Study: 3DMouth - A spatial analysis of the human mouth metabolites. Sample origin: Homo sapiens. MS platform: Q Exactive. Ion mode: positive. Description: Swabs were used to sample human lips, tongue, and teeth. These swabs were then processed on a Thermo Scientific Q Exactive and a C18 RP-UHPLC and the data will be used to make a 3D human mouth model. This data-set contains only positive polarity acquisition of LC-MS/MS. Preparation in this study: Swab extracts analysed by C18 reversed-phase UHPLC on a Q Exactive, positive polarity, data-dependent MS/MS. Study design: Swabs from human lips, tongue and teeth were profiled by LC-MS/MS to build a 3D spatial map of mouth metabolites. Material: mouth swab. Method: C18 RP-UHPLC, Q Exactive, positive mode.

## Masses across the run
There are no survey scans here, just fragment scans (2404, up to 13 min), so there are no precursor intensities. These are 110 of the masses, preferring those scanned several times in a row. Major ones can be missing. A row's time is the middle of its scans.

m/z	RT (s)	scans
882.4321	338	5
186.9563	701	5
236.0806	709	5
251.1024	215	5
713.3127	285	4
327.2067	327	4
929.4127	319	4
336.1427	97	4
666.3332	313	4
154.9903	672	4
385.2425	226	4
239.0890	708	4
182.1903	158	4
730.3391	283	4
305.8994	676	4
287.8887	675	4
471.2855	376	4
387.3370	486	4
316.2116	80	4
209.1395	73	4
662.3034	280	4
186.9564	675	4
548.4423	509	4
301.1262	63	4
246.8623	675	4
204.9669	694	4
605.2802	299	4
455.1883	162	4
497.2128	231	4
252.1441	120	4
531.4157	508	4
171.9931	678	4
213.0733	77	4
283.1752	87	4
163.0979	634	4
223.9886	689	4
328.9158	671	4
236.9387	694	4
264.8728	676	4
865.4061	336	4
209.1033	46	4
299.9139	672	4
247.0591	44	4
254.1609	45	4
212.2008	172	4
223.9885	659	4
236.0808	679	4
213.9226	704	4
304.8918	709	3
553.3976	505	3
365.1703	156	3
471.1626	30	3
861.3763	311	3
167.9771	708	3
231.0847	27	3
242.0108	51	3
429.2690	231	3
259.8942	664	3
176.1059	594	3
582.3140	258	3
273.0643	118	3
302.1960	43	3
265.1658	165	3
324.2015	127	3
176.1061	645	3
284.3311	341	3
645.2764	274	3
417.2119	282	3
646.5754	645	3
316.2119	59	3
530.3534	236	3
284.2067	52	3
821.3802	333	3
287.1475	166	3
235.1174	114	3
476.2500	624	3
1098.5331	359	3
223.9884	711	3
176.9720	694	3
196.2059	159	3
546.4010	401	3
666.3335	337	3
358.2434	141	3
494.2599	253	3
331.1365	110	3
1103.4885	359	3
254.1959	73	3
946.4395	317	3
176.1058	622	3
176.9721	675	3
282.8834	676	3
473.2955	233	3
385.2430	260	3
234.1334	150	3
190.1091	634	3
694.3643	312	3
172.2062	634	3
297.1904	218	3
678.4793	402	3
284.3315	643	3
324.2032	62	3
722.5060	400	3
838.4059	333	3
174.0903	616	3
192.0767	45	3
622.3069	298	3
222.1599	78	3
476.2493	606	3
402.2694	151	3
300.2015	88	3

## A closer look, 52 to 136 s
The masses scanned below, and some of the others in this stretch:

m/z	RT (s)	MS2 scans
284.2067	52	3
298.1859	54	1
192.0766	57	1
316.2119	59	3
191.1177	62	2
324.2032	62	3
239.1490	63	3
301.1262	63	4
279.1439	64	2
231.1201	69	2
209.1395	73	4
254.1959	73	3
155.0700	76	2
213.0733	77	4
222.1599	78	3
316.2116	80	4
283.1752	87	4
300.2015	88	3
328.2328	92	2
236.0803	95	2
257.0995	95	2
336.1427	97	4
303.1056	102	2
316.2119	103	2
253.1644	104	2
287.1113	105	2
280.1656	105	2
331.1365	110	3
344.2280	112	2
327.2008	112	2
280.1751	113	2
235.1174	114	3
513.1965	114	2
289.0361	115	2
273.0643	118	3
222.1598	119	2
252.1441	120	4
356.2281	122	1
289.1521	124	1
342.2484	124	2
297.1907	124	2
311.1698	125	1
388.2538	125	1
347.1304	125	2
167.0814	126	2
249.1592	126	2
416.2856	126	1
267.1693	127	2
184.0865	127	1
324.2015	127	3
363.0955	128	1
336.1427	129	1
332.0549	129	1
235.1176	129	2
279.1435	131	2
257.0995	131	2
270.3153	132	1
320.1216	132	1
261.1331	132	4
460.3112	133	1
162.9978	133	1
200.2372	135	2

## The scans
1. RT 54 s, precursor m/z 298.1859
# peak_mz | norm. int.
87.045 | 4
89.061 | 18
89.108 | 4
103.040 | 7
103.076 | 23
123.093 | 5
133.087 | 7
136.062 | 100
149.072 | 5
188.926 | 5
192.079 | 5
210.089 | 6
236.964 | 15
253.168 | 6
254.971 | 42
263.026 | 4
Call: Best ion formula, uncertain: C12H28NO7+. This scan alone may not settle the call. Estimated probability 0.79.
Peaks: 87.045 = C4H7O2+; 89.061 = C4H9O2+; 103.040 = C4H7O3+; 103.076 = C5H11O2+; 253.168 = C11H25O6+ (CH3NO lost)

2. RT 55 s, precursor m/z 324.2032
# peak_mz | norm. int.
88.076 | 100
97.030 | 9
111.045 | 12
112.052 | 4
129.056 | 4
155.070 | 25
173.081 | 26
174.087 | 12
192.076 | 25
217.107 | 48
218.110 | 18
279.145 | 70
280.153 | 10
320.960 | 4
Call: Mass differences fit C2H7N to 279.145. Fragments with one fitting formula: 88.076 C4H10NO+. Tentative formulas, best first: C14H30NO7+, score 0.30. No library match.

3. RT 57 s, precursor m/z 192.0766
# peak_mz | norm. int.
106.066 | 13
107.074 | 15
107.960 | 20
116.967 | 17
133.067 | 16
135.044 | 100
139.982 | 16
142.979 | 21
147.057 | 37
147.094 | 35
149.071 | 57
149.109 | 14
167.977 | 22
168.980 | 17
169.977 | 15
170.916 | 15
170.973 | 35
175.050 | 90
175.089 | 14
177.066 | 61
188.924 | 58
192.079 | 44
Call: Ion C9H10N3O2+, likely [M+H]+ of C9H9N3O2; structure open.

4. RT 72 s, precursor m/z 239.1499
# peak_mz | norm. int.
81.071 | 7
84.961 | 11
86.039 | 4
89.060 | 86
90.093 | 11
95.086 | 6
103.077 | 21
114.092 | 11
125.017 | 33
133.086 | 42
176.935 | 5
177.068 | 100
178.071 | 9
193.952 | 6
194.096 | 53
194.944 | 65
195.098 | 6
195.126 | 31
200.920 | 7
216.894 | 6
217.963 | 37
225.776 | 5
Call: Best ion formula, uncertain: C10H23O6+. Much of the strong signal is not assigned to this ion.

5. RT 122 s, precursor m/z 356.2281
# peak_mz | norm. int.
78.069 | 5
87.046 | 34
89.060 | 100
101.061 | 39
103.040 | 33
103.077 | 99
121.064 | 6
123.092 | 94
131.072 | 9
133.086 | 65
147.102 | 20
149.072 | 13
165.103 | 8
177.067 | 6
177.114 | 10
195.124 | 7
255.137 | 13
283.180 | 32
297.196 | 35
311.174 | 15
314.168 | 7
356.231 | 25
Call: Fragments with one fitting formula: 89.060 C4H9O2+, 87.046 C4H7O2+. Formula: undetermined. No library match.

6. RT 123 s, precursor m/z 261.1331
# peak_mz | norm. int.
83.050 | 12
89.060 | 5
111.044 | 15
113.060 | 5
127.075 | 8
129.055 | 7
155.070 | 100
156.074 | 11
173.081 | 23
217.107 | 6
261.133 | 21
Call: Reads as magnesium adduct ion (MgC12H19N3O2+). Estimated probability 0.65.

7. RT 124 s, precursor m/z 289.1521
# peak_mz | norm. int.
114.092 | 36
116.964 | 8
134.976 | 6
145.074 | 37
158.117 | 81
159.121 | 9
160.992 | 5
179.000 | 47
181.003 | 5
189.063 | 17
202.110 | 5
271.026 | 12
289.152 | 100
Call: Best ion formula, uncertain: C14H22N2NaO3+. This ion alone may not settle the call. Estimated probability 0.84.
Peaks: 114.092 = C6H12NO+; 145.074 = C7H10N2Na+; 158.117 = C8H16NO2+; 189.063 = C8H10N2NaO2+; 289.152 = C14H22N2NaO3+ precursor

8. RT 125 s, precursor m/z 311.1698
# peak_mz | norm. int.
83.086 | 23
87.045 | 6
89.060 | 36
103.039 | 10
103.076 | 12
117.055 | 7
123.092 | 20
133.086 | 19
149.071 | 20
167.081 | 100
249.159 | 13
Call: Best ion formula, uncertain: C13H27O8+. Much of the strong signal is not assigned to this ion.

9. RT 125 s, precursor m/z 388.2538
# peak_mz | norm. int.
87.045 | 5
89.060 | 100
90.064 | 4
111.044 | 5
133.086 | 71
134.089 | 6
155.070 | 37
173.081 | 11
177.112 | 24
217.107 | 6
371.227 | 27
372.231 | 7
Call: Tentatively Octaethylene glycol, OCCOCCOCCOCCOCCOCCOCCOCCO (C16H34O9, [M+NH4]+). Estimated probability 0.54.
Peaks: 87.045 = C4H7O2+; 89.060 = C4H9O2+; 111.044 = C6H7O2+; 177.112 = C8H17O4+; 371.227 = C16H35O9+ (NH3 lost)
Chance of each structure for C16H34O9 [M+NH4]+: Octaethylene glycol, OCCOCCOCCOCCOCCOCCOCCOCCO, p=0.54; something else, p=0.46

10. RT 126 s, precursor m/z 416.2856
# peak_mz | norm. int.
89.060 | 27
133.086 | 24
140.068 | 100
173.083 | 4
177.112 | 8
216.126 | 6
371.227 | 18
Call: Best ion formula, uncertain: C18H42NO9+. This scan alone may not settle the call. Much of the strong signal is not assigned to this ion.

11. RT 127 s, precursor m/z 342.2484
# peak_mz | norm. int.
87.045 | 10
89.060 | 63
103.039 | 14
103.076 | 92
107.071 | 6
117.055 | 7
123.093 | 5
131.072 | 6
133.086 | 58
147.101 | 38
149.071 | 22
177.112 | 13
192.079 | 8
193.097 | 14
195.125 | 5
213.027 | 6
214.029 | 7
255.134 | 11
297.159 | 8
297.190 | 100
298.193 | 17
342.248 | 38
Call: Ion C15H36NO7+, likely [M+NH4]+ of C15H32O7; structure open. This scan alone may not settle the call. Estimated probability 0.74.
Peaks: 87.045 = C4H7O2+; 89.060 = C4H9O2+; 103.039 = C4H7O3+; 103.076 = C5H11O2+; 107.071 = C4H11O3+; 117.055 = C5H9O3+; 131.072 = C6H11O3+; 147.101 = C7H15O3+; 177.112 = C8H17O4+; 195.125 = C8H19O5+; 297.190 = C13H29O7+ (C2H7N lost); 342.248 = C15H36NO7+ precursor

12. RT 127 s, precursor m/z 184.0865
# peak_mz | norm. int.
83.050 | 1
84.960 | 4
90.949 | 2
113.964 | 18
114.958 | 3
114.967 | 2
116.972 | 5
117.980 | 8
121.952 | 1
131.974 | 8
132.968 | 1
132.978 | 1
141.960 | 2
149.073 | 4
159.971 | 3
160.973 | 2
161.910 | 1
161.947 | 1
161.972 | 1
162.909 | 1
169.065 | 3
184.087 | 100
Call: Likely inorganic or metal-containing ion. Estimated probability 0.80.

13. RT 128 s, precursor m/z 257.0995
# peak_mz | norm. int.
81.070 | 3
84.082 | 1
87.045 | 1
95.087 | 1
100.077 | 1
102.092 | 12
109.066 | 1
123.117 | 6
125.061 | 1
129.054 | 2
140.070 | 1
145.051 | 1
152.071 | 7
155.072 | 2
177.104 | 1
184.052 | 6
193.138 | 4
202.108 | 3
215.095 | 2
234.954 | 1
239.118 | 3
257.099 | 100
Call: The ion is C10H18NaO6+. This ion alone may not settle the call.

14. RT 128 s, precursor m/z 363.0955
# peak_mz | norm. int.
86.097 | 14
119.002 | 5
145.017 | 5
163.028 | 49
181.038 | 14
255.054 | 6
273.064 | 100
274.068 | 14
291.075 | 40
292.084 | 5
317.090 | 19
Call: Mass differences fit CH2O2 to 317.090. Fragments with one fitting formula: 86.097 C5H12N+. Tentative formulas, best first: C14H20ClN2O7+, score 0.10. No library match.

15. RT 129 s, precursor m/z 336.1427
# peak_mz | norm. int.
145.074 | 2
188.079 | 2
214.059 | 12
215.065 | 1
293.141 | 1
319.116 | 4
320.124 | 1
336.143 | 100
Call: Ion C16H19N5NaO2+, likely [M+Na]+ of C16H19N5O2; structure open. Estimated probability 0.82.
Peaks: 188.079 = C8H11N3NaO+; 214.059 = C9H9N3NaO2+; 293.141 = C15H18N4NaO+ (HNCO lost); 319.116 = C16H16N4NaO2+ (NH3 lost); 336.143 = C16H19N5NaO2+ precursor

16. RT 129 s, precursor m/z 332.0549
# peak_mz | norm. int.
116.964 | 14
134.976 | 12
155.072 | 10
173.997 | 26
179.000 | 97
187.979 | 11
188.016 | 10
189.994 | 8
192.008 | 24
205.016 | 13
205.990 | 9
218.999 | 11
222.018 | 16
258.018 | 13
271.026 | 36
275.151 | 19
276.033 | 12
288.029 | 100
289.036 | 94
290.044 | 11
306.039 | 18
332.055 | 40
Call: Reads as iron adduct ion (FeC12H20O7+). Estimated probability 0.80.

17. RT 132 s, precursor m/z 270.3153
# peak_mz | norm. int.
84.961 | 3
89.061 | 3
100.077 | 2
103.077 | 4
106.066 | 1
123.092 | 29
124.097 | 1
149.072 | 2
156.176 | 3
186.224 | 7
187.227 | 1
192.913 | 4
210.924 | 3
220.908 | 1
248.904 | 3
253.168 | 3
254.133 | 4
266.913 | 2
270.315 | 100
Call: Best ion formula, uncertain: C18H40N+. This scan alone may not settle the call.

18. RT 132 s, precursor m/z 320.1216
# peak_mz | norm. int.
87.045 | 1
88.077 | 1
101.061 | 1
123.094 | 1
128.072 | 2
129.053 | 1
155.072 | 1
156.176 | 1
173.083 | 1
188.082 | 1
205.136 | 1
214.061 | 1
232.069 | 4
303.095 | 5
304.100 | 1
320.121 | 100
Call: Best ion formula, uncertain: C13H19N3NaO5+. Estimated probability 0.62.
Peaks: 87.045 = C4H7O2+; 88.077 = C4H10NO+; 101.061 = C5H9O2+; 123.094 = C7H11N2+; 128.072 = C6H10NO2+; 205.136 = C12H17N2O+; 232.069 = C9H11N3NaO3+ (C4H8O2 lost); 303.095 = C13H16N2NaO5+ (NH3 lost); 320.121 = C13H19N3NaO5+ precursor

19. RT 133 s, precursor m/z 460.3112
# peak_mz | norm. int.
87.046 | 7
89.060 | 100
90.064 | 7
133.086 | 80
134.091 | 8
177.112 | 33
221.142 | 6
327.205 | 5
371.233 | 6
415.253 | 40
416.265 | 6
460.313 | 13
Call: Tentatively PEG-10EO, CCOCCOCCOCCOCCOCCOCCOCCOCCOCCO (C20H42O10, [M+NH4]+). Estimated probability 0.55.
Peaks: 87.046 = C4H7O2+; 89.060 = C4H9O2+; 177.112 = C8H17O4+; 415.253 = C18H39O10+ (C2H7N lost); 460.313 = C20H46NO10+ precursor
Chance of each structure for C20H42O10 [M+NH4]+: PEG-10EO, CCOCCOCCOCCOCCOCCOCCOCCOCCOCCO, p=0.55; something else, p=0.45

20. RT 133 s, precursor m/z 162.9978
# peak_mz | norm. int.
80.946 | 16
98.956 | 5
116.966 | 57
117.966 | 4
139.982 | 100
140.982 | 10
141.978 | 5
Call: Likely inorganic or metal-containing ion. Estimated probability 0.80.

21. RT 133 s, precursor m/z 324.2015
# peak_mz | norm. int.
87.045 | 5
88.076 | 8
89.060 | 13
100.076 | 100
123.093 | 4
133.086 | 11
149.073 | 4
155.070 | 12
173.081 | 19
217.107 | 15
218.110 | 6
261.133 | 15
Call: The ion is C14H30NO7+. This scan alone may not settle the call. Estimated probability 0.94.
Peaks: 87.045 = C4H7O2+; 89.060 = C4H9O2+; 261.133 = C12H21O6+

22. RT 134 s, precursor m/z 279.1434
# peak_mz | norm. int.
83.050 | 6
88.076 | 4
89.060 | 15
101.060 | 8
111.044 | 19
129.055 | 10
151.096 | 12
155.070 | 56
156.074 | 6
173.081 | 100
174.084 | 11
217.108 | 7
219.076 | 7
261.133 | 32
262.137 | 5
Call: Tentatively O=C(CCCCC(=O)OCCOCCO)OCCO or a related isomer (C12H22O7, [M+H]+). Estimated probability 0.52. Likely class: Fatty Acyls.
Peaks: 83.050 = C5H7O+; 89.060 = C4H9O2+; 101.060 = C5H9O2+; 111.044 = C6H7O2+; 129.055 = C6H9O3+; 151.096 = C6H15O4+; 217.108 = C10H17O5+ (C2H6O2 lost); 261.133 = C12H21O6+ (H2O lost)
Chance of each structure for C12H22O7 [M+H]+: O=C(CCCCC(=O)OCCOCCO)OCCO, p=0.27; 6-[2-[2-(2-hydroxyethoxy)ethoxy]ethoxy]-6-oxohexanoic acid, O=C(O)CCCCC(=O)OCCOCCOCCO, p=0.03; something else, p=0.70

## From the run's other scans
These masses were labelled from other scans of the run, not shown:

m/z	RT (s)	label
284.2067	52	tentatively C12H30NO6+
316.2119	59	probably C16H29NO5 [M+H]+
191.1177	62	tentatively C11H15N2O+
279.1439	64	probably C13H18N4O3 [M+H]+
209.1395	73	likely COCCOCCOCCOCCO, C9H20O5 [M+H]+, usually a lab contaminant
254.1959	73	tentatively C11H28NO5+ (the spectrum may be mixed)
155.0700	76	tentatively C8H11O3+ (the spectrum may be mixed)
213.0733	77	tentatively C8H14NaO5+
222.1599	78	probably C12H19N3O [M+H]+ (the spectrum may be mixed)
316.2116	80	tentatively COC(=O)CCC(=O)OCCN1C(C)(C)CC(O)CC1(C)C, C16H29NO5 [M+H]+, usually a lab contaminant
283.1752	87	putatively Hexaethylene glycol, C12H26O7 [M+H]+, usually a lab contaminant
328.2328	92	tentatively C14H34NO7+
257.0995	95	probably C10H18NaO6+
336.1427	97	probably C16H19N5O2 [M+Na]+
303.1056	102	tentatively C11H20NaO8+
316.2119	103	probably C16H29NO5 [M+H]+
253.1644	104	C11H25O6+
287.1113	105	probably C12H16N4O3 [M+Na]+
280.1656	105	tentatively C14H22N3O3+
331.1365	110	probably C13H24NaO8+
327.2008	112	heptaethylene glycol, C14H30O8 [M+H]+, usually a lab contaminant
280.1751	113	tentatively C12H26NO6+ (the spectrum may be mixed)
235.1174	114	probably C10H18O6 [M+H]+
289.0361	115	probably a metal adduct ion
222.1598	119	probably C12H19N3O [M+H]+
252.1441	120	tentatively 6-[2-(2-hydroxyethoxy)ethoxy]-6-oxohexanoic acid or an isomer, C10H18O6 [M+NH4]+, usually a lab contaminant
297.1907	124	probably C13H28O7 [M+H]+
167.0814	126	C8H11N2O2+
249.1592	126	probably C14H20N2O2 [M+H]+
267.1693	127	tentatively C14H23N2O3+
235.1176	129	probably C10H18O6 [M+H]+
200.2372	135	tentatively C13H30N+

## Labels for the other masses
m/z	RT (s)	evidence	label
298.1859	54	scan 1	tentatively C12H28NO7+
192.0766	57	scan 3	probably C9H9N3O2 [M+H]+
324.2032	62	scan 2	no label
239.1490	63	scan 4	tentatively C10H23O6+ (the spectrum may be mixed)
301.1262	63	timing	probably [M+Na]+ of the molecule that gives 279.1439 (C13H18N4O3)
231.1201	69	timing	probably [M+Na]+ of the molecule that gives 209.1395 (likely COCCOCCOCCOCCO), usually a lab contaminant
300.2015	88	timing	probably [M+NH4]+ of the molecule that gives 283.1752 (putatively Hexaethylene glycol), usually a lab contaminant
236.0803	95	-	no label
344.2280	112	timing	probably [M+NH4]+ of the molecule that gives 327.2008 (heptaethylene glycol), usually a lab contaminant
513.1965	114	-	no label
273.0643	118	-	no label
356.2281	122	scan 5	no label
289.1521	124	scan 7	tentatively C14H22N2NaO3+
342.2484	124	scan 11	probably C15H32O7 [M+NH4]+, in a PEG-type series, so probably a contaminant
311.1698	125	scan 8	tentatively C13H27O8+ (the spectrum may be mixed)
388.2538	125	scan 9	tentatively Octaethylene glycol, C16H34O9 [M+NH4]+, usually a lab contaminant
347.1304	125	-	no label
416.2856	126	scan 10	tentatively C18H42NO9+ (the spectrum may be mixed)
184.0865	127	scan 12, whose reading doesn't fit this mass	no label
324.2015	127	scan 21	probably C14H30NO7+
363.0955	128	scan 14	no label
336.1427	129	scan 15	probably C16H19N5O2 [M+Na]+
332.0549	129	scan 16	probably an iron adduct ion
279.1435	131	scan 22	tentatively O=C(CCCCC(=O)OCCOCCO)OCCO or an isomer, C12H22O7 [M+H]+, usually a lab contaminant
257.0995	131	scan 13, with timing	probably [M+Na]+ of the molecule that gives 235.1176 (C10H18O6)
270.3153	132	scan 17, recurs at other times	tentatively C18H40N+ (perhaps background, or a peak's tail)
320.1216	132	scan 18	tentatively C13H19N3NaO5+
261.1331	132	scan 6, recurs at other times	probably a magnesium adduct ion (perhaps background, or a peak's tail)
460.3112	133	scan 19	tentatively PEG-10EO, C20H42O10 [M+NH4]+, usually a lab contaminant
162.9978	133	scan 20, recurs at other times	probably an inorganic or metal-containing ion (perhaps background, or a peak's tail)

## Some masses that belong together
- At 64 s, 2 masses probably come from one molecule, C13H18N4O3: 279.1439 [M+H]+ and 301.1262 [M+Na]+.
- At 73 s, 2 masses probably come from one molecule, likely COCCOCCOCCOCCO (C9H20O5), usually a lab contaminant: 209.1395 [M+H]+ and 231.1201 [M+Na]+.
- At 87 s, 2 masses probably come from one molecule, putatively Hexaethylene glycol (C12H26O7), usually a lab contaminant: 283.1752 [M+H]+ and 300.2015 [M+NH4]+.
- At 112 s, 2 masses probably come from one molecule, heptaethylene glycol (C14H30O8), usually a lab contaminant: 327.2008 [M+H]+ and 344.2280 [M+NH4]+.
- At 129 s, 2 masses probably come from one molecule, C10H18O6: 235.1176 [M+H]+ and 257.0995 [M+Na]+.